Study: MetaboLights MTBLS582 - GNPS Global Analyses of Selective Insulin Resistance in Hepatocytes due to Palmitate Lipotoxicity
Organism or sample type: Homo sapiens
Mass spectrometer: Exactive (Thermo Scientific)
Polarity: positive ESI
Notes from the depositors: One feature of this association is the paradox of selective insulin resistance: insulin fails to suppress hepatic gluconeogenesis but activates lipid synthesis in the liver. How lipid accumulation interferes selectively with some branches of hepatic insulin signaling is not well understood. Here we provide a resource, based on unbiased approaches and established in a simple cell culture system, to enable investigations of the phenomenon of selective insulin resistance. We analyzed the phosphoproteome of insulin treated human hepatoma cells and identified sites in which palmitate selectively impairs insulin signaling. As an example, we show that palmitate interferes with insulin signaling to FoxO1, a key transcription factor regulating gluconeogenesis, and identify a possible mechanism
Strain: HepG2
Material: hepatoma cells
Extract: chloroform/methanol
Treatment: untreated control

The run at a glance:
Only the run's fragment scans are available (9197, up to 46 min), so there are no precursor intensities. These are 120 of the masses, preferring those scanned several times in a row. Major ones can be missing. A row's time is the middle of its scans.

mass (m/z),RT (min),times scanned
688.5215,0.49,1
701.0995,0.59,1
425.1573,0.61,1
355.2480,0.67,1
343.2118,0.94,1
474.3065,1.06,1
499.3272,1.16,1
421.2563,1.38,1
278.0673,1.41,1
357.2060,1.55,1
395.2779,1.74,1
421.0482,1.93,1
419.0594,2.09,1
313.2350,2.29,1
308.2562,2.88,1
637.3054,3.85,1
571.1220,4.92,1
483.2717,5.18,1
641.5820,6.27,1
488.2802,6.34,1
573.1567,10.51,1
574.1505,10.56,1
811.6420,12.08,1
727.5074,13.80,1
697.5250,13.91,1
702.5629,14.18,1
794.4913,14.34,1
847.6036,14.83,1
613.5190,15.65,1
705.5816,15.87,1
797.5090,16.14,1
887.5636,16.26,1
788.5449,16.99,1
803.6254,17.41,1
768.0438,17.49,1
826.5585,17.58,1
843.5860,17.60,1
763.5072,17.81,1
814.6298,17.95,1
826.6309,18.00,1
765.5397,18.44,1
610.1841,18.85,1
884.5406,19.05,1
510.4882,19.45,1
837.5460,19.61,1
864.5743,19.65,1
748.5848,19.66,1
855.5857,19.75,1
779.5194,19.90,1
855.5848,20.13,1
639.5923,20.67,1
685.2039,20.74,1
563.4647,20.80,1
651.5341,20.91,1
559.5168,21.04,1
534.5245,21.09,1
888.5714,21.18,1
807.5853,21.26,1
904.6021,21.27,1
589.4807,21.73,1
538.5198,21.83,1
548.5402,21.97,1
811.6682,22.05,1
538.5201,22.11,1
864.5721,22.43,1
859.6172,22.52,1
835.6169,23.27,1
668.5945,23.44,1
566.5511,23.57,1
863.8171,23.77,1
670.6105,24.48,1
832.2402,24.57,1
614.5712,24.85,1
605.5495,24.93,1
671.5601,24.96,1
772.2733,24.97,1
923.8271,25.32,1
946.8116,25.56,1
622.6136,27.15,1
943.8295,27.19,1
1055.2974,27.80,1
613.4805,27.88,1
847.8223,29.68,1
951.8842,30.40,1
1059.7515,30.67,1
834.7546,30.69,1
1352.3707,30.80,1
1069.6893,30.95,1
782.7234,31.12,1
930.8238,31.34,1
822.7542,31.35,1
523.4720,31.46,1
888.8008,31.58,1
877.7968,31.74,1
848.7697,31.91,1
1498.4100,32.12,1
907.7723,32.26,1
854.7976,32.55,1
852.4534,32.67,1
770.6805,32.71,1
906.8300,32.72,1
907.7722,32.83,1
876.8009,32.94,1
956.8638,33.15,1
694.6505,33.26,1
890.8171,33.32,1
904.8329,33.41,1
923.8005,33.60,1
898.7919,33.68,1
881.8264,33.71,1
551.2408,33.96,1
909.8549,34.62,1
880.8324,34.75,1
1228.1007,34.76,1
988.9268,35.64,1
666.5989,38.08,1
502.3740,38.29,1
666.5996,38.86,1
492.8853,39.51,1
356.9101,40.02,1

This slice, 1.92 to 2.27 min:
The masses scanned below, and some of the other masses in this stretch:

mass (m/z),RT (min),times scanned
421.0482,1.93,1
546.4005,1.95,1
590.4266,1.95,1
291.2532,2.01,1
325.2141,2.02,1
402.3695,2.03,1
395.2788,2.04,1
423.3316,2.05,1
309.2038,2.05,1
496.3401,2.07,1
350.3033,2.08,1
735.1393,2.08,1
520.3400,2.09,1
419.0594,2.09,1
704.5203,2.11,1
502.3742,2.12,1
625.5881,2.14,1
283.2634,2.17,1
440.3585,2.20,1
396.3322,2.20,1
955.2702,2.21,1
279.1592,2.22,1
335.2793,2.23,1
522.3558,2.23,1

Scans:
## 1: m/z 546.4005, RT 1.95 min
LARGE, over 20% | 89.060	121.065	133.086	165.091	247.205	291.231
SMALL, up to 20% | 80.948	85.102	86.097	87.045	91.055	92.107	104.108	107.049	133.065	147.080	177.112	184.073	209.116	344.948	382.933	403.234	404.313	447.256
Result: [M+NH4]+ of C29H52O8; a weak lead is CCCCCCCCCc1ccc(OCCOCCOCCOCCOCCOCCOCCO)cc1 or something close to it. (p = 0.52). Class: Benzene and substituted derivatives.
Annotated peaks: 85.102 C6H13+ | 87.045 C4H7O2+ | 91.055 C7H7+ | 107.049 C7H7O+ | 121.065 C8H9O+ | 133.065 C9H9O+ | 147.080 C10H11O+ | 165.091 C10H13O2+ | 403.234 C20H35O8+
Structure candidates for C29H52O8 [M+NH4]+, most likely first: CCCCCCCCCc1ccc(OCCOCCOCCOCCOCCOCCOCCO)cc1, p=0.21 | CCCCCCC(C)(C)c1ccc(OCCOCCOCCOCCOCCOCCOCCO)cc1, p=0.18 | something else, p=0.61

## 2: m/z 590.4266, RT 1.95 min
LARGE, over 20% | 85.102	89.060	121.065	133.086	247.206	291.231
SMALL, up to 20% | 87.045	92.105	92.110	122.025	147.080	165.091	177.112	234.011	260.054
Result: [M+NH4]+ of C31H56O9; a weak lead is CCCCCCCCCc1ccc(OCCOCCOCCOCCOCCOCCOCCOCCO)cc1 or something close to it. (p = 0.52). Class: Phenol ethers.
Annotated peaks: 85.102 C6H13+ | 87.045 C4H7O2+ | 121.065 C8H9O+ | 165.091 C10H13O2+ | 247.206 C17H27O+
Structure candidates for C31H56O9 [M+NH4]+, most likely first: CCCCCCCCCc1ccc(OCCOCCOCCOCCOCCOCCOCCOCCO)cc1, p=0.15 | CCCCCCC(C)(C)c1ccc(OCCOCCOCCOCCOCCOCCOCCOCCO)cc1, p=0.15 | something else, p=0.70

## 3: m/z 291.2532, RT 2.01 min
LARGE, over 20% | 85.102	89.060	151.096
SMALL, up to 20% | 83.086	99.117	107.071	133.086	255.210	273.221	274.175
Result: Likely formula C16H34O4 ([M+H]+, ion C16H35O4+). (p = 1.00). Class: Organooxygen compounds.
Annotated peaks: 83.086 C6H11+ | 85.102 C6H13+ | 107.071 C4H11O3+ | 151.096 C6H15O4+

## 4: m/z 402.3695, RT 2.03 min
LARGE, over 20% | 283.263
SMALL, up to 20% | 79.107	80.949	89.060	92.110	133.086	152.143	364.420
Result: Candidate ion formulas, none certain: C22H48N3O3+, score 0.15. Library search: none.

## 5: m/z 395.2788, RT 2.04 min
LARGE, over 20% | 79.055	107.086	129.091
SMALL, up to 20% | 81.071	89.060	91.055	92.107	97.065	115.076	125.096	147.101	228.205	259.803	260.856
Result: Precursor ion composition C23H39O5+; no structure assigned.
Annotated peaks: 79.055 C6H7+ | 97.065 C6H9O+ | 107.086 C8H11+ | 115.076 C6H11O2+ | 125.096 C8H13O+ | 129.091 C7H13O2+ | 147.101 C7H15O3+

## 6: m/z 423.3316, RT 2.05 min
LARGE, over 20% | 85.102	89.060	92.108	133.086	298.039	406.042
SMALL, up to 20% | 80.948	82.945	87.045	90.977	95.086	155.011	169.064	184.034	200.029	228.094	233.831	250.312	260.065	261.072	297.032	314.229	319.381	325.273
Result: Likely formula C22H46O7 ([M+H]+, ion C22H47O7+).

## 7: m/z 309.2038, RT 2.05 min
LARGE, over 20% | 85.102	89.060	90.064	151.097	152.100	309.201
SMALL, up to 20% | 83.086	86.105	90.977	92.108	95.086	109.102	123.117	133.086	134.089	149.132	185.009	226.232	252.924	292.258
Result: Fragments with one fitting formula: 123.117 C9H15+, 109.102 C8H13+, 95.086 C7H11+, 89.060 C4H9O2+, 85.102 C6H13+. Commonly read as 89.060 (polyethylene glycol unit), though other structures fit. Formula: undetermined. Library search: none.

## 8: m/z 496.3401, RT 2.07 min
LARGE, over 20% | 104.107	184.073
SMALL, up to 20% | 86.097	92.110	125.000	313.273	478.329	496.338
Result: LPC 16:0, C24H50NO7P, [M+H]+; lysophosphatidylcholine by its class-specific fragments.
Annotated peaks: 86.097 C5H12N+ | 104.107 C5H14NO+ | 125.000 C2H6O4P+ | 184.073 C5H15NO4P+ | 496.338 precursor

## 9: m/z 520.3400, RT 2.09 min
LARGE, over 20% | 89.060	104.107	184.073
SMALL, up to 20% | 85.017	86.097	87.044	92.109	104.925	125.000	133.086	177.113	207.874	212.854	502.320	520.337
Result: LPC 18:2, C26H50NO7P, [M+H]+; lysophosphatidylcholine by its class-specific fragments.
Annotated peaks: 86.097 C5H12N+ | 104.107 C5H14NO+ | 125.000 C2H6O4P+ | 184.073 C5H15NO4P+ | 520.337 precursor

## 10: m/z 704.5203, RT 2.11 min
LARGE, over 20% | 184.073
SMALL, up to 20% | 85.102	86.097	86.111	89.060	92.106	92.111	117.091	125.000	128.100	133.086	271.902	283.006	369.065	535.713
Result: [M+H]+ of PC 30:1, C38H74NO8P (rule-based lipid annotation).
Annotated peaks: 86.097 C5H12N+ | 184.073 C5H15NO4P+

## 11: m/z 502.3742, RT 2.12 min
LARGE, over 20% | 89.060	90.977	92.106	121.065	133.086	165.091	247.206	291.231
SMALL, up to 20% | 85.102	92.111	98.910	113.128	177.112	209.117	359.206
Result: Likely formula C27H48O7 ([M+NH4]+, ion C27H52NO7+). (p = 0.95). Class: Benzene and substituted derivatives.
Annotated peaks: 85.102 C6H13+ | 121.065 C8H9O+ | 165.091 C10H13O2+ | 247.206 C17H27O+
Structure candidates for C27H48O7 [M+NH4]+, most likely first: CCCCCCC(C)(C)c1ccc(OCCOCCOCCOCCOCCOCCO)cc1, p=0.21 | CCCCCCCCCc1ccc(OCCOCCOCCOCCOCCOCCO)cc1, p=0.14 | something else, p=0.65

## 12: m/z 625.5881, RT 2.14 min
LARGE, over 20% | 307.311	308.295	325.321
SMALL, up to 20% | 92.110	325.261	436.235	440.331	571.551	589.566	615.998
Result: Composition C38H77N2O4+; not identified further.

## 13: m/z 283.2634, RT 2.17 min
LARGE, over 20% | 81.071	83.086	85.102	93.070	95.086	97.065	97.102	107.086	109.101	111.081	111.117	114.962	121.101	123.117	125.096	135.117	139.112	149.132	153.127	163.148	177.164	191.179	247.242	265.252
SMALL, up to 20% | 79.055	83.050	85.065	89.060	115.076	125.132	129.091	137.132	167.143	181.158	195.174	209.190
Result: Composition C18H35O2+; not identified further. (p = 1.00).
Annotated peaks: 79.055 C6H7+ | 81.071 C6H9+ | 83.050 C5H7O+ | 83.086 C6H11+ | 85.065 C5H9O+ | 85.102 C6H13+ | 93.070 C7H9+ | 95.086 C7H11+ | 97.065 C6H9O+ | 97.102 C7H13+ | 107.086 C8H11+ | 109.101 C8H13+ | 111.081 C7H11O+ | 111.117 C8H15+ | 115.076 C6H11O2+ | 121.101 C9H13+ | 123.117 C9H15+ | 125.096 C8H13O+ | 125.132 C9H17+ | 129.091 C7H13O2+ | 135.117 C10H15+ | 137.132 C10H17+ | 139.112 C9H15O+ | 149.132 C11H17+ | 153.127 C10H17O+ | 167.143 C11H19O+ | 181.158 C12H21O+ | 195.174 C13H23O+ (loss of C5H12O) | 209.190 C14H25O+ (loss of C4H10O)

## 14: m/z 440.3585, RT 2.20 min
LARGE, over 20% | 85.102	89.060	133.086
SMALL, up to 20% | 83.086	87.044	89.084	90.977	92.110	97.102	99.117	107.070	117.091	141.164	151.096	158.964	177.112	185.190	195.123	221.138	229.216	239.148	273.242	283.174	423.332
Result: Likely formula C22H46O7 ([M+NH4]+, ion C22H50NO7+). (p = 0.99). Class: Organooxygen compounds.
Annotated peaks: 83.086 C6H11+ | 85.102 C6H13+ | 89.060 C4H9O2+ | 133.086 C6H13O3+ | 141.164 C10H21+ | 177.112 C8H17O4+
Structure candidates for C22H46O7 [M+NH4]+, most likely first: CCCCCCCCCCOCCOCCOCCOCCOCCOCCO, p=0.45 | CC(C)CCCCCCCOCCOCCOCCOCCOCCOCCO, p=0.06 | something else, p=0.49

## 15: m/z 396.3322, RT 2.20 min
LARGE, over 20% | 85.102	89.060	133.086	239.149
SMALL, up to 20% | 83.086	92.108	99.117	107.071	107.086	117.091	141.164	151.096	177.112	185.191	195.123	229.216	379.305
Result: Likely formula C20H42O6 ([M+NH4]+, ion C20H46NO6+). (p = 0.97). Class: Organooxygen compounds.
Annotated peaks: 83.086 C6H11+ | 85.102 C6H13+ | 89.060 C4H9O2+ | 99.117 C7H15+ | 107.071 C4H11O3+ | 133.086 C6H13O3+ | 141.164 C10H21+ | 151.096 C6H15O4+ | 177.112 C8H17O4+ | 195.123 C8H19O5+
Structure candidates for C20H42O6 [M+NH4]+, most likely first: 2-[2-[2-[2-(2-decoxyethoxy)ethoxy]ethoxy]ethoxy]ethanol, CCCCCCCCCCOCCOCCOCCOCCOCCO, p=0.52 | CCCCC(C)CCCCOCCOCCOCCOCCOCCO, p=0.06 | CCCCCCC(C)CCOCCOCCOCCOCCOCCO, p=0.05 | CC(C)CCCCCCCOCCOCCOCCOCCOCCO, p=0.04 | CCCCCC(C)CCCOCCOCCOCCOCCOCCO, p=0.04 | something else, p=0.29

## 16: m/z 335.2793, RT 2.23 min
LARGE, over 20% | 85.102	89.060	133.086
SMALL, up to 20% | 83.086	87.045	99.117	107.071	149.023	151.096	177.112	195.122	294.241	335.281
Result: Likely formula C18H38O5 ([M+H]+, ion C18H39O5+). (p = 0.98). Class: Organooxygen compounds.
Annotated peaks: 83.086 C6H11+ | 85.102 C6H13+ | 107.071 C4H11O3+ | 151.096 C6H15O4+ | 335.281 precursor

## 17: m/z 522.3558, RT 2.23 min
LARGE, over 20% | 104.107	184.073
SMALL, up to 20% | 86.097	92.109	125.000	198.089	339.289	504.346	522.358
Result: lysophosphatidylcholine; LPC 18:1; C26H52NO7P; [M+H]+.
Annotated peaks: 86.097 C5H12N+ | 104.107 C5H14NO+ | 125.000 C2H6O4P+ | 184.073 C5H15NO4P+ | 198.089 C6H17NO4P+ | 504.346 C26H51NO6P+ (loss of H2O) | 522.358 precursor

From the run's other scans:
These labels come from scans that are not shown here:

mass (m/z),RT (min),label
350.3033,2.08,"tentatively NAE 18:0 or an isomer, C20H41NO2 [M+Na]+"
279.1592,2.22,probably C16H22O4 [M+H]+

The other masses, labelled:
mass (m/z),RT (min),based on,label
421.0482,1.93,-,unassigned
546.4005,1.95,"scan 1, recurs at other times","tentatively CCCCCCCCCc1ccc(OCCOCCOCCOCCOCCOCCOCCO)cc1 or an isomer, C29H52O8 [M+NH4]+, usually a lab contaminant (perhaps background, or a peak's tail)"
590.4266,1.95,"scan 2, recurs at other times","tentatively CCCCCCCCCc1ccc(OCCOCCOCCOCCOCCOCCOCCOCCO)cc1 or an isomer, C31H56O9 [M+NH4]+, usually a lab contaminant (perhaps background, or a peak's tail)"
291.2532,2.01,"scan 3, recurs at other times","probably C16H34O4 [M+H]+ (perhaps background, or a peak's tail)"
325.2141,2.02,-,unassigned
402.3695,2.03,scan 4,unassigned
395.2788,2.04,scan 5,C23H39O5+
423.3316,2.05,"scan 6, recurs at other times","probably C22H46O7 [M+H]+ (perhaps background, or a peak's tail)"
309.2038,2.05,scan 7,unassigned
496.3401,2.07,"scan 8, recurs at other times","LPC 16:0, C24H50NO7P [M+H]+ (perhaps background, or a peak's tail)"
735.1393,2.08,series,"likely a PEG-type polymer or detergent, one of a series with steps of C2H4O"
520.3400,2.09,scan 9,"LPC 18:2, C26H50NO7P [M+H]+"
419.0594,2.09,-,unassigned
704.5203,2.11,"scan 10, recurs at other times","PC 30:1, C38H74NO8P [M+H]+ (perhaps background, or a peak's tail)"
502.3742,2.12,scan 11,probably C27H48O7 [M+NH4]+
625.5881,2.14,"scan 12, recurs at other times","probably C38H77N2O4+ (perhaps background, or a peak's tail)"
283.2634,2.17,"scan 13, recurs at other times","C18H35O2+ (perhaps background, or a peak's tail)"
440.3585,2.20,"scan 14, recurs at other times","probably C22H46O7 [M+NH4]+ (perhaps background, or a peak's tail)"
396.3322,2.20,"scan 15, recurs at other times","probably C20H42O6 [M+NH4]+ (perhaps background, or a peak's tail)"
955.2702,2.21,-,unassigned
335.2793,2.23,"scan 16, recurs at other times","probably C18H38O5 [M+H]+ (perhaps background, or a peak's tail)"
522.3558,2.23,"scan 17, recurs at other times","LPC 18:1, C26H52NO7P [M+H]+ (perhaps background, or a peak's tail)"